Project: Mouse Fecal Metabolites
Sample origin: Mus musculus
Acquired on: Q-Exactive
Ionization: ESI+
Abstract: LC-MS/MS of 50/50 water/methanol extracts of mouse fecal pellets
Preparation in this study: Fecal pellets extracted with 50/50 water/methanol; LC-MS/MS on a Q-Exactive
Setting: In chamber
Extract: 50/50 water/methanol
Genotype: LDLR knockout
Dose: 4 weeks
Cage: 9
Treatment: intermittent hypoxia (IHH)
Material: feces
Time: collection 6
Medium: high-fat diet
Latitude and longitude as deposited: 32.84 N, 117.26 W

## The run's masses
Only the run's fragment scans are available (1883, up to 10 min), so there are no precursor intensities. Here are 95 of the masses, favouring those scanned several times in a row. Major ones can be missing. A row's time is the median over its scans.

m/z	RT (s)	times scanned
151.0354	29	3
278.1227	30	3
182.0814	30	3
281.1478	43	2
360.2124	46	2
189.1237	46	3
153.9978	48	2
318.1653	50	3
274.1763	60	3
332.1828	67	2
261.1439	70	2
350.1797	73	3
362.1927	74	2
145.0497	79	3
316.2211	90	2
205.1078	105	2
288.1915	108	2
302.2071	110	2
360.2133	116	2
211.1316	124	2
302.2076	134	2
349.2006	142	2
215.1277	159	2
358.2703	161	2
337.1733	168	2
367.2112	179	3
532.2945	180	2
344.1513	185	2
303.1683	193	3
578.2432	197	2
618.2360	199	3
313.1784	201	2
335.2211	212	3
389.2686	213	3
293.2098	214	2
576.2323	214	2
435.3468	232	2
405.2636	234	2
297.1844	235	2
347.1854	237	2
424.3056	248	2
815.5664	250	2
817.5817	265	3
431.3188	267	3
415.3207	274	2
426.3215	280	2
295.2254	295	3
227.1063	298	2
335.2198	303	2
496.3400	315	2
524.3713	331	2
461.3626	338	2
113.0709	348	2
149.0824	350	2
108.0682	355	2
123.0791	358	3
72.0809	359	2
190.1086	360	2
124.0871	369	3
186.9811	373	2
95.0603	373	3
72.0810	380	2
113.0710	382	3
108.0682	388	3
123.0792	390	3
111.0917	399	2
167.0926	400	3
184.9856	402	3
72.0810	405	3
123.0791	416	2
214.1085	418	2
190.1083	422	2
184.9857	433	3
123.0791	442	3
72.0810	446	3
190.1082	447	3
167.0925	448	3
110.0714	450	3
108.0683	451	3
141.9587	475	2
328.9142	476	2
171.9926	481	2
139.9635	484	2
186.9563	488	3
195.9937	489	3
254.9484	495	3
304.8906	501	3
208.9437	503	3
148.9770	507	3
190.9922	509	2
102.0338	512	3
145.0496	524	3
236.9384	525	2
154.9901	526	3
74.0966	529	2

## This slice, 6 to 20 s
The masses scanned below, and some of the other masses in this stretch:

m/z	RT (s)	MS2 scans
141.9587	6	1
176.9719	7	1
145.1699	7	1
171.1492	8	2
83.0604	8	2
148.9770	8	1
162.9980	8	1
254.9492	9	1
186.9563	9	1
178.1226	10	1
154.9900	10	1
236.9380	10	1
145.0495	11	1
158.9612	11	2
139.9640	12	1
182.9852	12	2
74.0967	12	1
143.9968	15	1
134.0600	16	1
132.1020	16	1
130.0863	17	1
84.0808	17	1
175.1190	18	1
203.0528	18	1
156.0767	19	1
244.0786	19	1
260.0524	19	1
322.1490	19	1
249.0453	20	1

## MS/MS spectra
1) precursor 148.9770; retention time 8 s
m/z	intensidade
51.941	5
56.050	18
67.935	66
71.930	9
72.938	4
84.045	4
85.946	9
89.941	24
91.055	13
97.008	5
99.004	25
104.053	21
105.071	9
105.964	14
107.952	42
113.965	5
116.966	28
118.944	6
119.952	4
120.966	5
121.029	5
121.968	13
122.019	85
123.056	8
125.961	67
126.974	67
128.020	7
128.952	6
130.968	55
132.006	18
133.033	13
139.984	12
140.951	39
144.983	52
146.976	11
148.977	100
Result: Likely inorganic or metal-containing ion.

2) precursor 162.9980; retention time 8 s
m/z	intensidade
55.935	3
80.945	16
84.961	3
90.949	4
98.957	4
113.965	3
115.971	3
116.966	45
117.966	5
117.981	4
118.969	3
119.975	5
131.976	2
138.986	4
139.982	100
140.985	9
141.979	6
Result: Likely inorganic or metal-containing ion.

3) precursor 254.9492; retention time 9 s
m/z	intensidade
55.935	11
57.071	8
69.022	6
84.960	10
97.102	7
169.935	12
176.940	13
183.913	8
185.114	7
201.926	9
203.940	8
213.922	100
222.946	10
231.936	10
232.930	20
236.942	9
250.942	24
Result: Likely inorganic or metal-containing ion.

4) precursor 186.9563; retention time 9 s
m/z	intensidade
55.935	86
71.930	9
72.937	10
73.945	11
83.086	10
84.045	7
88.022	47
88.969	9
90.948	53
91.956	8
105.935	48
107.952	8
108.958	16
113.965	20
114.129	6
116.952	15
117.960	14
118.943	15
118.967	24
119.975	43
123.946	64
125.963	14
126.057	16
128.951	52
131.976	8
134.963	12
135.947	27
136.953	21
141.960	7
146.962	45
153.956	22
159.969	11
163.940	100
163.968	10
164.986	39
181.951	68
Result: Likely inorganic or metal-containing ion.

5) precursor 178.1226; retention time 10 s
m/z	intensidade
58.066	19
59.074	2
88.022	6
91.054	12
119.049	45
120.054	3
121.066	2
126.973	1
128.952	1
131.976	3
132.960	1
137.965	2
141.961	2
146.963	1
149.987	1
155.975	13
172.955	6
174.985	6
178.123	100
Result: Composition C11H16NO+; not identified further. This scan alone may not settle the call.
Chance of each structure for C11H16NO [M]+:
- (2-formylphenyl)methyl-trimethylazanium, C[N+](C)(C)Cc1ccccc1C=O, p=9%
- (3-formylphenyl)methyl-trimethylazanium, C[N+](C)(C)Cc1cccc(C=O)c1, p=8%
- trimethyl(phenacyl)azanium, C[N+](C)(C)CC(=O)c1ccccc1, p=6%
- none of these, p=77%
Assigned peaks:
- 178.123 precursor
- 121.066 C8H9O+
- 119.049 C8H7O+
- 91.054 C7H7+
- 58.066 C3H8N+

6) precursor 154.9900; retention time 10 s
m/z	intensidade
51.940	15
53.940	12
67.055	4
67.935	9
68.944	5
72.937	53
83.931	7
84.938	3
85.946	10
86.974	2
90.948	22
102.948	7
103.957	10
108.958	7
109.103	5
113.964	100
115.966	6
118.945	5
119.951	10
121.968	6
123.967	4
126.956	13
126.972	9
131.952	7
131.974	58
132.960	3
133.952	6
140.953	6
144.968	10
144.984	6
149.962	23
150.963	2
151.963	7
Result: Likely inorganic or metal-containing ion.

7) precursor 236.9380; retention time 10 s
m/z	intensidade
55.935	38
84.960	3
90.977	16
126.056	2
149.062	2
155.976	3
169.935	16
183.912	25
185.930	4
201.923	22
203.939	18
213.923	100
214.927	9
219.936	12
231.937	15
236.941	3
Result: Likely inorganic or metal-containing ion.

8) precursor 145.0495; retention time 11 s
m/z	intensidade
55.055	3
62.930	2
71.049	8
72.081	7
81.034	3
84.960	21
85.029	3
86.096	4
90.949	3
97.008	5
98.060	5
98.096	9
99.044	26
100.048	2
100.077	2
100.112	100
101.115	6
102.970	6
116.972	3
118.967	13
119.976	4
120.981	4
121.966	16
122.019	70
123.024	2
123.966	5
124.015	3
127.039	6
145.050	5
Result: Composition C6H9O4+; not identified further. Some main peaks are unassigned, so the spectrum may be mixed.

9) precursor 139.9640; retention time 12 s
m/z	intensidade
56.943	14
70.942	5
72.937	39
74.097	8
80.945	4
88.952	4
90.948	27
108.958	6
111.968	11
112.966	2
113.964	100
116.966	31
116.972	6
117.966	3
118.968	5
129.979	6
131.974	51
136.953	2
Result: Likely inorganic or metal-containing ion.

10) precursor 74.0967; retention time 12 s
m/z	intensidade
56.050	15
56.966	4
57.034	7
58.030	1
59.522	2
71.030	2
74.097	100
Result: Ion formula probably C4H12N+. This scan alone may not settle the call.

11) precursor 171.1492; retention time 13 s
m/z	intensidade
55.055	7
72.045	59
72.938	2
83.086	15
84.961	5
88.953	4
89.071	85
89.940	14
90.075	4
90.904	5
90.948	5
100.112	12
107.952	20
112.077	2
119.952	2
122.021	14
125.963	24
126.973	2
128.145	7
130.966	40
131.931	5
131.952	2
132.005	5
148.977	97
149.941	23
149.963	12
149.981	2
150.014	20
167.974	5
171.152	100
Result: By mass alone: 100.112 C6H14N+, 89.071 C3H9N2O+, 83.086 C6H11+, 72.045 C3H6NO+, 55.055 C4H7+.

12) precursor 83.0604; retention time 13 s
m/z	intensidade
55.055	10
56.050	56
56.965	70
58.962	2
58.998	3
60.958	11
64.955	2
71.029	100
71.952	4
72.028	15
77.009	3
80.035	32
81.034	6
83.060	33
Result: Composition C4H7N2+; not identified further. This scan alone may not settle the call. Some main peaks are unassigned, so the spectrum may be mixed.

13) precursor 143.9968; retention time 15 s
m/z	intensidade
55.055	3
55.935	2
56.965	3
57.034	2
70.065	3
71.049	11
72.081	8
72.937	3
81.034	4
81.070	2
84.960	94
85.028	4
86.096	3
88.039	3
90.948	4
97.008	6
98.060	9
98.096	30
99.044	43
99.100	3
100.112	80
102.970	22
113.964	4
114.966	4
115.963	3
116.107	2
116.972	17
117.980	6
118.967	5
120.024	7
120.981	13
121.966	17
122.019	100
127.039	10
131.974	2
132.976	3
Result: Likely inorganic or metal-containing ion. This scan alone may not settle the call.

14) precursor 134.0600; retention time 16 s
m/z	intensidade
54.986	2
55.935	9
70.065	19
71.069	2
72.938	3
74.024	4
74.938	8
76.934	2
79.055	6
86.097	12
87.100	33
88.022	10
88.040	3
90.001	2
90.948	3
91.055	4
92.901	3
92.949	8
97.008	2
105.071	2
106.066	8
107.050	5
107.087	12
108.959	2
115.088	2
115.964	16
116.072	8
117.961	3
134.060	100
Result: Composition C8H8NO+; not identified further. This scan alone may not settle the call.

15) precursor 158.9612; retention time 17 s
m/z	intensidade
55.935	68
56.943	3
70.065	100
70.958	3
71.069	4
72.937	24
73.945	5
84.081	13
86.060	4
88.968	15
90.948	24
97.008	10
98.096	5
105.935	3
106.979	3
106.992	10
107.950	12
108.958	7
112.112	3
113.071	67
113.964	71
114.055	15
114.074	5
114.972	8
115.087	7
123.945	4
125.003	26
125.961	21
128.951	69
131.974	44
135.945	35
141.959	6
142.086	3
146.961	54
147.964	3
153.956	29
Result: Probably not a sample metabolite as such: iron adduct ion, FeC3H5NO3+. This scan alone may not settle the call.

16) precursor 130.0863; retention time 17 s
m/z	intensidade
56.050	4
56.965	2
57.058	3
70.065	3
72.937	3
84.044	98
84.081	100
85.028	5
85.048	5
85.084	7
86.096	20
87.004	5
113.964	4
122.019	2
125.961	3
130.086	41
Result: [M+H]+ of C6H11NO2; best candidate, uncertain: Pipecolic acid, O=C(O)C1CCCCN1.
Chance of each structure for C6H11NO2 [M+H]+:
- Pipecolic acid, O=C(O)C1CCCCN1, p=67%
- none of these, p=33%
Assigned peaks:
- 130.086 precursor
- 86.096 C5H12N+
- 85.028 C4H5O2+
- 84.081 C5H10N+
- 84.044 C4H6NO+

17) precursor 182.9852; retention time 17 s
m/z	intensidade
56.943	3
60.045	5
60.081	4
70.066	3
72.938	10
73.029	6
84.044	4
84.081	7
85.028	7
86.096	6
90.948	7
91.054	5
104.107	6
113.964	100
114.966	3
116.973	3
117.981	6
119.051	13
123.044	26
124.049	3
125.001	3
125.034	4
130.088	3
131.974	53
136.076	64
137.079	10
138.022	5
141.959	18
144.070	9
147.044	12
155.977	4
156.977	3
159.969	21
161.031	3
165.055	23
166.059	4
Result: Probably not a sample metabolite as such: iron adduct ion, FeC5H7N2O2+.

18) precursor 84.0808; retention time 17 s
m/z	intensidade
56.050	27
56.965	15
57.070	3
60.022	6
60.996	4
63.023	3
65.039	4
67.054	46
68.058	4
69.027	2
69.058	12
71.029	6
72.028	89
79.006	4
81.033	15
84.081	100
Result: Ion formula probably C5H10N+. This scan alone may not settle the call.

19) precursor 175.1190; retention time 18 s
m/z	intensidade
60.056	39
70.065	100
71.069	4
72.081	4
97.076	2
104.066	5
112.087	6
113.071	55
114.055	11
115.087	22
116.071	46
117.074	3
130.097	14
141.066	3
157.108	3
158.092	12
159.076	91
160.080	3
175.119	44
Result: [M+H]+ of C6H14N4O2, probably Arginine, NC(N)=NCCCC(N)C(=O)O. Class: Carboxylic acids and derivatives.
Chance of each structure for C6H14N4O2 [M+H]+:
- Arginine, NC(N)=NCCCC(N)C(=O)O, p=88%
- none of these, p=12%
Assigned peaks:
- 175.119 precursor
- 158.092 C6H12N3O2+
- 130.097 C5H12N3O+
- 116.071 C5H10NO2+ from *CCCC(N)C(=O)O
- 115.087 C5H11N2O+
- 114.055 C5H8NO2+
- 113.071 C5H9N2O+
- 112.087 C5H10N3+
- 70.065 C4H8N+

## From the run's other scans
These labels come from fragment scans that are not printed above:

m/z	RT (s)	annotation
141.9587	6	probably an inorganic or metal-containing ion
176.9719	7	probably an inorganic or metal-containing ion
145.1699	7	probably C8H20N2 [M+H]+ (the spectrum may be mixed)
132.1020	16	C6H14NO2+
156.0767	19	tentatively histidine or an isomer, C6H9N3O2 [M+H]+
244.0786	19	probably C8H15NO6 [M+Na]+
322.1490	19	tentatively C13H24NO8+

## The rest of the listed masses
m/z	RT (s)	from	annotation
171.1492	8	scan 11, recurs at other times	not assigned (perhaps background, or a peak's tail)
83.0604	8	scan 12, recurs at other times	probably C4H7N2+ (the spectrum may be mixed) (perhaps background, or a peak's tail)
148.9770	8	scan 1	probably an inorganic or metal-containing ion
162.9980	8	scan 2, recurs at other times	probably an inorganic or metal-containing ion (perhaps background, or a peak's tail)
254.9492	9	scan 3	probably an inorganic or metal-containing ion
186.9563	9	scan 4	probably an inorganic or metal-containing ion
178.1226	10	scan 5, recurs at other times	probably C11H16NO+ (perhaps background, or a peak's tail)
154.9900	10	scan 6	probably an inorganic or metal-containing ion
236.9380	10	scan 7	probably an inorganic or metal-containing ion
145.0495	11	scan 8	probably C6H9O4+ (the spectrum may be mixed)
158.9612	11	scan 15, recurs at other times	probably an iron adduct ion (perhaps background, or a peak's tail)
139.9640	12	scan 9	probably an inorganic or metal-containing ion
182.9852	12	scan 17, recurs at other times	probably an iron adduct ion (perhaps background, or a peak's tail)
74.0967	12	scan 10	tentatively C4H12N+
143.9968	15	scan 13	probably an inorganic or metal-containing ion
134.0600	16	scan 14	probably C8H8NO+
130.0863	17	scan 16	tentatively Pipecolic acid, C6H11NO2 [M+H]+
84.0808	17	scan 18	tentatively C5H10N+
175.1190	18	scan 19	likely Arginine, C6H14N4O2 [M+H]+
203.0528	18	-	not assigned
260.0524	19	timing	probably [M+K]+ of the molecule that gives 244.0786 (C8H15NO6)
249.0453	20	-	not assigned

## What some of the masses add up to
- At 19 s, 2 masses probably come from one molecule, C8H15NO6: 244.0786 [M+Na]+ and 260.0524 [M+K]+.